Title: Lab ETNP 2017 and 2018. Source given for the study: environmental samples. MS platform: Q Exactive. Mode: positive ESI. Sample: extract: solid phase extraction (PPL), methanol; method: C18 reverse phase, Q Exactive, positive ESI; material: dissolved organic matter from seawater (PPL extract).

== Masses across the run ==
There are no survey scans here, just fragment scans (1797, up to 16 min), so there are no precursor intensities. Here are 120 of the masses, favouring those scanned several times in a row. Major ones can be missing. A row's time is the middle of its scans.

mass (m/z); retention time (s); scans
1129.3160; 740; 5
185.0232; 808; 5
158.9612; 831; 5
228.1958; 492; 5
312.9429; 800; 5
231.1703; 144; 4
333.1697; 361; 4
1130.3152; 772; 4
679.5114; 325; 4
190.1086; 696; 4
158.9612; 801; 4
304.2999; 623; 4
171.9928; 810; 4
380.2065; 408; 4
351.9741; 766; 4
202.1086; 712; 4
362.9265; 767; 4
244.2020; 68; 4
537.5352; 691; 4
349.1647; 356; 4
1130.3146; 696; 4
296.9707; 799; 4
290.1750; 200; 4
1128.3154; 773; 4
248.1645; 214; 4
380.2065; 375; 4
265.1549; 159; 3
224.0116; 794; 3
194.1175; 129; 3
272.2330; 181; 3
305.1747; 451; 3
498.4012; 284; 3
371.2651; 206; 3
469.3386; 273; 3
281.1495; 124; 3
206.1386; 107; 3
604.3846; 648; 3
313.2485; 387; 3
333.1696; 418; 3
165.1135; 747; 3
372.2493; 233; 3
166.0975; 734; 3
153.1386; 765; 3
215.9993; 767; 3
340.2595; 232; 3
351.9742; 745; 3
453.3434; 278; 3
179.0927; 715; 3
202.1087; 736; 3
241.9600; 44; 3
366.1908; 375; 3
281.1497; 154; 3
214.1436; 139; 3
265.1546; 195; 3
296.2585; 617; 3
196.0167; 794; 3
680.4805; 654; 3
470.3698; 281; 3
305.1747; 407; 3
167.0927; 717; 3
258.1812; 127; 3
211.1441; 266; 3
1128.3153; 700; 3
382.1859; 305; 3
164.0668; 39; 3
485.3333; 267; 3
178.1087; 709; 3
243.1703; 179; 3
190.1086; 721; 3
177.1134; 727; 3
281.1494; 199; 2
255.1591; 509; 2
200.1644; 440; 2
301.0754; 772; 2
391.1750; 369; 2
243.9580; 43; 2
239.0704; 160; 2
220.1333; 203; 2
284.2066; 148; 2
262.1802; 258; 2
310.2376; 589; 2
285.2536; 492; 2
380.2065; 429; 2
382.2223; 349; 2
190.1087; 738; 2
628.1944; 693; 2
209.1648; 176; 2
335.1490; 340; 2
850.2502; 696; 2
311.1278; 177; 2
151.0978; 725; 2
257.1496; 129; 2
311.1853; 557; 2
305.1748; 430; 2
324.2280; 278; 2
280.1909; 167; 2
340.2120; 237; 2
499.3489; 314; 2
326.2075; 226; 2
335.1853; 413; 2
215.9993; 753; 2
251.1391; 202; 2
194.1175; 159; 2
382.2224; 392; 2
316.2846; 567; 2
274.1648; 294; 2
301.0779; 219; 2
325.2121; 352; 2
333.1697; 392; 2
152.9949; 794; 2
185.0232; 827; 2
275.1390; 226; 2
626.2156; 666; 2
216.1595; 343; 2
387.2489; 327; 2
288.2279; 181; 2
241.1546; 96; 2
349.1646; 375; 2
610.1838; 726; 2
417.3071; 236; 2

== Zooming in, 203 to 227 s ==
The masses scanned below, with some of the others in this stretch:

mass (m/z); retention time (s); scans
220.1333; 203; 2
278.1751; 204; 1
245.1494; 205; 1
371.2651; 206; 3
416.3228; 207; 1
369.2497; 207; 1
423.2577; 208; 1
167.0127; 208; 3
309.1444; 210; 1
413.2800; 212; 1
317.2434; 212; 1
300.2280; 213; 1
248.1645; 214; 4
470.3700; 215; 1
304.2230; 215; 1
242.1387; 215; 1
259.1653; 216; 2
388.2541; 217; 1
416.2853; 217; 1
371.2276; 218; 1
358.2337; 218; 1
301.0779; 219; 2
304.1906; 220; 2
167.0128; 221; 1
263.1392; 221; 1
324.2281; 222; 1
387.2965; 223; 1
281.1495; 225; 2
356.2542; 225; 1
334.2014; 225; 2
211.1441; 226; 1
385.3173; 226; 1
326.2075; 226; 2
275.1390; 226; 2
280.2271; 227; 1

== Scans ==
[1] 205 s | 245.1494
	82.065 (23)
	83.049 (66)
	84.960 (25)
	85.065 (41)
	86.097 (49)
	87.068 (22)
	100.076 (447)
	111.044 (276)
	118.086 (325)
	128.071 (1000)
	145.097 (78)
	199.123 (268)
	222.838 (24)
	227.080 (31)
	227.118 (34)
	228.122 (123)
The ion is C11H21N2O4+. Estimated probability 1.00.
Assigned peaks: 83.049 = C5H7O+; 85.065 = C5H9O+; 86.097 = C5H12N+; 100.076 = C5H10NO+; 111.044 = C6H7O2+; 118.086 = C5H12NO2+; 128.071 = C6H10NO2+; 145.097 = C6H13N2O2+; 228.122 = C11H18NO4+ (loss of NH3)

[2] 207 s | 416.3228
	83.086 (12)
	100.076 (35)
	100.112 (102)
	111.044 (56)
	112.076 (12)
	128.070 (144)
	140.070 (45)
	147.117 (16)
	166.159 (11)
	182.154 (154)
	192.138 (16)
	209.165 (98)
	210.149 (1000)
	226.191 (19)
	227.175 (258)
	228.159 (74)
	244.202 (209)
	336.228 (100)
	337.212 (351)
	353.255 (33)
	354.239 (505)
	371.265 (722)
Losses from the precursor: C2H7N to 371.265. Small ions: 128.070 C6H10NO2+, 111.044 C6H7O2+, 100.112 C6H14N+.

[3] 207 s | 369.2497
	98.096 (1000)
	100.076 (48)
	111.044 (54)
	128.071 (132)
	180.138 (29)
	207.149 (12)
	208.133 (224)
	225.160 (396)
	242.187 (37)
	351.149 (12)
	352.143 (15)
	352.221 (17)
Best ion formula, uncertain: C18H33N4O4+. Estimated probability 0.79.
Ranked candidates for C18H32N4O4 [M+H]+: NC(=O)CCCCC(=O)NC1(NC(=O)CCCCC(N)=O)CCCCC1 (in silico): 14%; none of these: 86%
Assigned peaks: 98.096 = C6H12N+; 100.076 = C5H10NO+; 111.044 = C6H7O2+; 128.071 = C6H10NO2+; 208.133 = C12H18NO2+; 225.160 = C12H21N2O2+

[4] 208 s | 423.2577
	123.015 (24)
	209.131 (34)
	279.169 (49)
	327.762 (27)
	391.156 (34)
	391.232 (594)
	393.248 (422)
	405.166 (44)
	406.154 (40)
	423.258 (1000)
Best ion formula, uncertain: C19H36N4NaO5+. Estimated probability 0.83.
Assigned peaks: 391.232 = C18H32N4NaO4+ (loss of CH4O); 393.248 = C18H34N4NaO4+ (loss of CH2O); 423.258 = C19H36N4NaO5+ precursor

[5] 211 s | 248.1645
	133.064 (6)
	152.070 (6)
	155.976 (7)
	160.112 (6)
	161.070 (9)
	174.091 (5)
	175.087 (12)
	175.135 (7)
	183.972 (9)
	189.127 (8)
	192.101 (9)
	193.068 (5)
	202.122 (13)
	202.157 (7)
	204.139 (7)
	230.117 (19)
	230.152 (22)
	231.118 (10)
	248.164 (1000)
The ion is C15H22NO2+.

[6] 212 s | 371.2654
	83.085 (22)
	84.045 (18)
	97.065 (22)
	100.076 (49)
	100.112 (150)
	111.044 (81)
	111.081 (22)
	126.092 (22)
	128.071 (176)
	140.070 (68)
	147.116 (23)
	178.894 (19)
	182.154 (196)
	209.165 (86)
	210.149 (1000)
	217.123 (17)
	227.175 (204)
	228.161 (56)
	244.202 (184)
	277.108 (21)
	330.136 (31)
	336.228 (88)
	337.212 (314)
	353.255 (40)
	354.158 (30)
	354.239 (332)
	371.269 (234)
Likely N'-[6-[(6-amino-6-oxohexanoyl)amino]hexyl]hexanediamide, NC(=O)CCCCC(=O)NCCCCCCNC(=O)CCCCC(N)=O (C18H34N4O4, [M+H]+). Estimated probability 0.76.
Ranked candidates for C18H34N4O4 [M+H]+: N'-[6-[(6-amino-6-oxohexanoyl)amino]hexyl]hexanediamide, NC(=O)CCCCC(=O)NCCCCCCNC(=O)CCCCC(N)=O: 76%; none of these: 24%
Assigned peaks: 100.076 = C5H10NO+ (piece *CCCCC(N)=O); 100.112 = C6H14N+; 111.044 = C6H7O2+; 128.071 = C6H10NO2+ (piece *C(=O)CCCCC(N)=O); 140.070 = C7H10NO2+; 182.154 = C11H20NO+; 209.165 = C12H21N2O+; 210.149 = C12H20NO2+; 227.175 = C12H23N2O2+ (piece *CCCCCCNC(=O)CCCCC(N)=O); 244.202 = C12H26N3O2+ (piece *NCCCCCCNC(=O)CCCCC(N)=O); 336.228 = C18H30N3O3+ (loss of H2O + NH3); 354.239 = C18H32N3O4+ (loss of NH3); 371.269 = C18H35N4O4+ precursor

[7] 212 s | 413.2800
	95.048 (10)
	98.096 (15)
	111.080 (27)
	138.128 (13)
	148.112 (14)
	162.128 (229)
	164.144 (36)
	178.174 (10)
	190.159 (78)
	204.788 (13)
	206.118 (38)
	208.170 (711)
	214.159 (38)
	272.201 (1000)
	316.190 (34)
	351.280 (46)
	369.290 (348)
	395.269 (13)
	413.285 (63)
Ion C25H37N2O3+, likely [M+H]+ of C25H36N2O3; structure open. Estimated probability 0.78.
Assigned peaks: 162.128 = C11H16N+; 190.159 = C13H20N+; 208.170 = C13H22NO+; 272.201 = C18H26NO+; 351.280 = C24H35N2+ (loss of CH2O3); 369.290 = C24H37N2O+ (loss of CO2)

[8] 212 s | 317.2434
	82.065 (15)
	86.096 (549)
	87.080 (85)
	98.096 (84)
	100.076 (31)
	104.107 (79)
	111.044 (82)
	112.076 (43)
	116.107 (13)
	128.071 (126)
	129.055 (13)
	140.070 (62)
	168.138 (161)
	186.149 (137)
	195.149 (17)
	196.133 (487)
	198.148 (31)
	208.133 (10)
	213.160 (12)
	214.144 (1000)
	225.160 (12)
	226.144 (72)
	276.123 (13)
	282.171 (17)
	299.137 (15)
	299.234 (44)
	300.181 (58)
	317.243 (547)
Ion C16H33N2O4+, likely [M+H]+ of C16H32N2O4; structure open. Estimated probability 0.91. Class: Fatty Acyls.
Ranked candidates for C16H32N2O4 [M+H]+: O=C(CCCCC(=O)NCCCCCO)NCCCCCO (in silico): 15%; none of these: 85%
Assigned peaks: 86.096 = C5H12N+; 87.080 = C5H11O+; 98.096 = C6H12N+; 104.107 = C5H14NO+; 111.044 = C6H7O2+; 112.076 = C6H10NO+; 128.071 = C6H10NO2+; 140.070 = C7H10NO2+; 168.138 = C10H18NO+; 186.149 = C10H20NO2+; 214.144 = C11H20NO3+; 299.234 = C16H31N2O3+ (loss of H2O); 317.243 = C16H33N2O4+ precursor

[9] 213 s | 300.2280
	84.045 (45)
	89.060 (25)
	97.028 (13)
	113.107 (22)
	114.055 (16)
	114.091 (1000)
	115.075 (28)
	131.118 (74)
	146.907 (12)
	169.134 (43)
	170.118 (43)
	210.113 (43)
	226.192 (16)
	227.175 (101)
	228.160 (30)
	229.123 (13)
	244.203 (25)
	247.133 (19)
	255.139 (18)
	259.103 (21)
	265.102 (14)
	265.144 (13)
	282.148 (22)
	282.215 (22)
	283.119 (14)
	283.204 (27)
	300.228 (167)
Ion C15H30N3O3+, likely [M+H]+ of C15H29N3O3; structure open. Estimated probability 0.94. Class: Carboxylic acids and derivatives.
Assigned peaks: 84.045 = C4H6NO+; 114.091 = C6H12NO+; 131.118 = C6H15N2O+; 169.134 = C9H17N2O+; 170.118 = C9H16NO2+; 227.175 = C12H23N2O2+ (loss of C3H7NO); 300.228 = C15H30N3O3+ precursor

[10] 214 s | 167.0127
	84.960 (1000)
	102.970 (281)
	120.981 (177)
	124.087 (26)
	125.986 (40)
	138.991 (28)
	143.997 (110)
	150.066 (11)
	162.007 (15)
Reads as inorganic or metal-containing ion. Estimated probability 0.80.

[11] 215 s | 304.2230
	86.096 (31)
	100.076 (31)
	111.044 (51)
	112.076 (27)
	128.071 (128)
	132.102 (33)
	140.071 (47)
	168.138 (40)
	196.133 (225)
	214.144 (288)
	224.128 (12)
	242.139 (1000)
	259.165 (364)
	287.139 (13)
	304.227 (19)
Losses from the precursor: C2H7N to 259.165. Tentative formulas, best first: C14H30N3O4+ 0.58. If right, neutral C14H29N3O4, [M+H]+. Assuming C14H30N3O4+: fragment formulas: 259.165 C12H23N2O4+, 214.144 C11H20NO3+, 196.133 C11H18NO2+, 168.138 C10H18NO+, 140.071 C7H10NO2+, 128.071 C6H10NO2+, 111.044 C6H7O2+.

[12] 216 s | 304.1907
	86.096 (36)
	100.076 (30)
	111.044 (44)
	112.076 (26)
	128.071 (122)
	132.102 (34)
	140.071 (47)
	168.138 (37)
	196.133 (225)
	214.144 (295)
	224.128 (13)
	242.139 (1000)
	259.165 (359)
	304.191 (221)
Best ion formula, uncertain: C18H26NO3+. This scan alone may not settle the call. Some main peaks are unassigned, so the spectrum may be mixed.

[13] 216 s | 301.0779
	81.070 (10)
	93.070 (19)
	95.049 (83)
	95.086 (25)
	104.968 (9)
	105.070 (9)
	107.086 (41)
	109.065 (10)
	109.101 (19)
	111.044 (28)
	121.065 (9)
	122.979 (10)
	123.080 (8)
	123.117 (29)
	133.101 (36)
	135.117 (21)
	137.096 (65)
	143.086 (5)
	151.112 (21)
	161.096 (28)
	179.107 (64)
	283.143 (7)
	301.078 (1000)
Small ions: 137.096 C9H13O+, 123.080 C8H11O+, 121.065 C8H9O+, 111.044 C6H7O2+, 109.065 C7H9O+, 107.086 C8H11+, 105.070 C8H9+, 95.086 C7H11+, 95.049 C6H7O+, 93.070 C7H9+, 81.070 C6H9+.

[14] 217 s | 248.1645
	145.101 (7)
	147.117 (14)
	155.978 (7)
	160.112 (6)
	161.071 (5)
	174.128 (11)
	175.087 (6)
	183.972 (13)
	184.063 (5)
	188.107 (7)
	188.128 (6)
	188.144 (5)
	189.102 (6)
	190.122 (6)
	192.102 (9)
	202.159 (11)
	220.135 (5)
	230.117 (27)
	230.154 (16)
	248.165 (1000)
Ion C15H22NO2+, likely [M+H]+ of C15H21NO2; structure open. Estimated probability 0.87.
Ranked candidates for C15H21NO2 [M+H]+: Meperidine, CCOC(=O)C1(c2ccccc2)CCN(C)CC1: 16%; Cc1ccc2c(n1)CC(C(=O)CCO)CCC2C: 7%; none of these: 77%
Assigned peaks: 145.101 = C11H13+; 147.117 = C11H15+; 160.112 = C11H14N+ (loss of C4H8O2); 174.128 = C12H16N+ (loss of C3H6O2); 188.107 = C12H14NO+ (loss of C3H8O); 188.144 = C13H18N+ (loss of C2H4O2); 190.122 = C12H16NO+ (loss of C3H6O); 192.102 = C11H14NO2+ (loss of C4H8); 202.159 = C14H20N+ (loss of CH2O2); 230.154 = C15H20NO+ (loss of H2O); 248.165 = C15H22NO2+ precursor

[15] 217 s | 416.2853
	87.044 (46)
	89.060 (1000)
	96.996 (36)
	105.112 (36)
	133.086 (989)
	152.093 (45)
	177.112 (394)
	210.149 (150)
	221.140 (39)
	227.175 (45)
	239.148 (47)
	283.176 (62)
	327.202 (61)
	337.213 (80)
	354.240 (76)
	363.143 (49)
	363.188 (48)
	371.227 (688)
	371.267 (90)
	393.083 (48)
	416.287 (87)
Ion C18H42NO9+, likely [M+NH4]+ of C18H38O9; structure open. Estimated probability 0.82. Class: Organooxygen compounds.
Ranked candidates for C18H38O9 [M+NH4]+: 3,6,9,12,15,18,21,24-octaoxahexacosan-1-ol, CCOCCOCCOCCOCCOCCOCCOCCOCCO: 41%; none of these: 59%
Assigned peaks: 87.044 = C4H7O2+; 89.060 = C4H9O2+; 133.086 = C6H13O3+; 177.112 = C8H17O4+; 210.149 = C12H20NO2+; 283.176 = C12H27O7+; 327.202 = C14H31O8+ (loss of C4H11NO); 371.227 = C16H35O9+ (loss of C2H7N); 416.287 = C18H42NO9+ precursor

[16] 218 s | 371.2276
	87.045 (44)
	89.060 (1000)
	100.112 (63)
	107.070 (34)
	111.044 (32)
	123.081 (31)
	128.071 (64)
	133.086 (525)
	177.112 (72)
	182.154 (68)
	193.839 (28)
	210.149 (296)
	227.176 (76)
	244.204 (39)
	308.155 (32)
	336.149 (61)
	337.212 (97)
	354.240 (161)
Likely Octaethylene glycol, OCCOCCOCCOCCOCCOCCOCCOCCO or a close isomer (C16H34O9, [M+H]+). Estimated probability 0.81.
Ranked candidates for C16H34O9 [M+H]+: Octaethylene glycol, OCCOCCOCCOCCOCCOCCOCCOCCO: 37%; none of these: 63%
Assigned peaks: 87.045 = C4H7O2+; 89.060 = C4H9O2+; 133.086 = C6H13O3+; 177.112 = C8H17O4+

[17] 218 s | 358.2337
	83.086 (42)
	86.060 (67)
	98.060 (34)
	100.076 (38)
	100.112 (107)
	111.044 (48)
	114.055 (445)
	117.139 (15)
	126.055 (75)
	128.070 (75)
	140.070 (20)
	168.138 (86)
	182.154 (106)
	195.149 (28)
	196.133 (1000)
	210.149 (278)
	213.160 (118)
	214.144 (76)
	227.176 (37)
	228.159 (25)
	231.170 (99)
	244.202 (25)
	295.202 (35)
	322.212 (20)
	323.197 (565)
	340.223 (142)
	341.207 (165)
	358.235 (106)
Ion C17H32N3O5+, likely [M+H]+ of C17H31N3O5; structure open. Estimated probability 0.95.
Assigned peaks: 83.086 = C6H11+; 86.060 = C4H8NO+; 100.112 = C6H14N+; 111.044 = C6H7O2+; 114.055 = C5H8NO2+; 126.055 = C6H8NO2+; 128.070 = C6H10NO2+; 168.138 = C10H18NO+; 182.154 = C11H20NO+; 196.133 = C11H18NO2+; 210.149 = C12H20NO2+; 213.160 = C11H21N2O2+; 214.144 = C11H20NO3+; 231.170 = C11H23N2O3+; 323.197 = C17H27N2O4+ (loss of H2O + NH3); 340.223 = C17H30N3O4+ (loss of H2O); 341.207 = C17H29N2O5+ (loss of NH3); 358.235 = C17H32N3O5+ precursor

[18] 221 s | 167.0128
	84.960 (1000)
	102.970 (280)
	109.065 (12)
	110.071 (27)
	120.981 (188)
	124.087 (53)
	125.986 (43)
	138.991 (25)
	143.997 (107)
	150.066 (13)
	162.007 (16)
Reads as inorganic or metal-containing ion. Estimated probability 0.80.

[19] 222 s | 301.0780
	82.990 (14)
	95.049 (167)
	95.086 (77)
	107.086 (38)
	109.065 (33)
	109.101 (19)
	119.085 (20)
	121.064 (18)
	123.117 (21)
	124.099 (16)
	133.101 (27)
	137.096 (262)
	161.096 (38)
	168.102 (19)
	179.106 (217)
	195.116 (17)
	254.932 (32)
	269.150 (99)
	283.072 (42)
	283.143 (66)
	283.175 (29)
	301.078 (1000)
Small ions: 137.096 C9H13O+, 119.085 C9H11+, 109.065 C7H9O+, 107.086 C8H11+, 95.086 C7H11+, 95.049 C6H7O+.

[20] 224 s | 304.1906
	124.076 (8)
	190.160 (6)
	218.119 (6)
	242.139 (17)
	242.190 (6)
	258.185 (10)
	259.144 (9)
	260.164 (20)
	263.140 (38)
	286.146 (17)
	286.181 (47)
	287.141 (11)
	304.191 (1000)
Best ion formula, uncertain: C18H26NO3+.

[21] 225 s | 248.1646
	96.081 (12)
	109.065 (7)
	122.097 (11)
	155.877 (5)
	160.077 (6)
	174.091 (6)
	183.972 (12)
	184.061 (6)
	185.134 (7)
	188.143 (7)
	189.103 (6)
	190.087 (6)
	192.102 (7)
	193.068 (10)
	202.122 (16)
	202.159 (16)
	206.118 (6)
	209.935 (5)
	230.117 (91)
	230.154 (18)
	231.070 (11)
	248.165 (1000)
The ion is C15H22NO2+.

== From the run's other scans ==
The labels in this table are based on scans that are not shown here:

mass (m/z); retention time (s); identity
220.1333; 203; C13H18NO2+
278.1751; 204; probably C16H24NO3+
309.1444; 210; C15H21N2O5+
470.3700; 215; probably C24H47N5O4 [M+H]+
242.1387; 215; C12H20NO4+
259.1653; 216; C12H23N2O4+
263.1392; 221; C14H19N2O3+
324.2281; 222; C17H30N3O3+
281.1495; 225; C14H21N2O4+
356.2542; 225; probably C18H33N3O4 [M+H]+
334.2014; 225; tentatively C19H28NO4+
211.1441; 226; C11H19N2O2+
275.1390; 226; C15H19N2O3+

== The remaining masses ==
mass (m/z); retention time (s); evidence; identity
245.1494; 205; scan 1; C11H21N2O4+
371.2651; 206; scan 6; likely N'-[6-[(6-amino-6-oxohexanoyl)amino]hexyl]hexanediamide, C18H34N4O4 [M+H]+, usually a lab contaminant
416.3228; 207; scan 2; no label
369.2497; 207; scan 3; tentatively C18H33N4O4+
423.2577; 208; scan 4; tentatively C19H36N4NaO5+
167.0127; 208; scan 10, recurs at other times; probably an inorganic or metal-containing ion (perhaps background, or a peak's tail)
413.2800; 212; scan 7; probably C25H36N2O3 [M+H]+
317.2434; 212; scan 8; probably C16H32N2O4 [M+H]+
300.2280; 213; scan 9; probably C15H29N3O3 [M+H]+
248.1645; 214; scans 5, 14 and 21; probably C15H21NO2 [M+H]+
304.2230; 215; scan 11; no label
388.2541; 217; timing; probably [M+NH4]+ of the molecule that gives 371.2276 (likely Octaethylene glycol or an isomer), usually a lab contaminant
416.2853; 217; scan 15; probably C18H38O9 [M+NH4]+, in a PEG-type series, so probably a contaminant
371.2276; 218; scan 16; likely Octaethylene glycol or an isomer, C16H34O9 [M+H]+, usually a lab contaminant
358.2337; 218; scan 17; probably C17H31N3O5 [M+H]+
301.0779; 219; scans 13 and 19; no label
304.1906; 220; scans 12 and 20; tentatively C18H26NO3+ (the spectrum may be mixed)
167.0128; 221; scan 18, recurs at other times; probably an inorganic or metal-containing ion (perhaps background, or a peak's tail)
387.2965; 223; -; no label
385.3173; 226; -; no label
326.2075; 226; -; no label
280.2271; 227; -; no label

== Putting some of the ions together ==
- At 218 s, 2 masses probably come from one molecule, likely Octaethylene glycol or an isomer (C16H34O9), usually a lab contaminant: 371.2276 [M+H]+ and 388.2541 [M+NH4]+.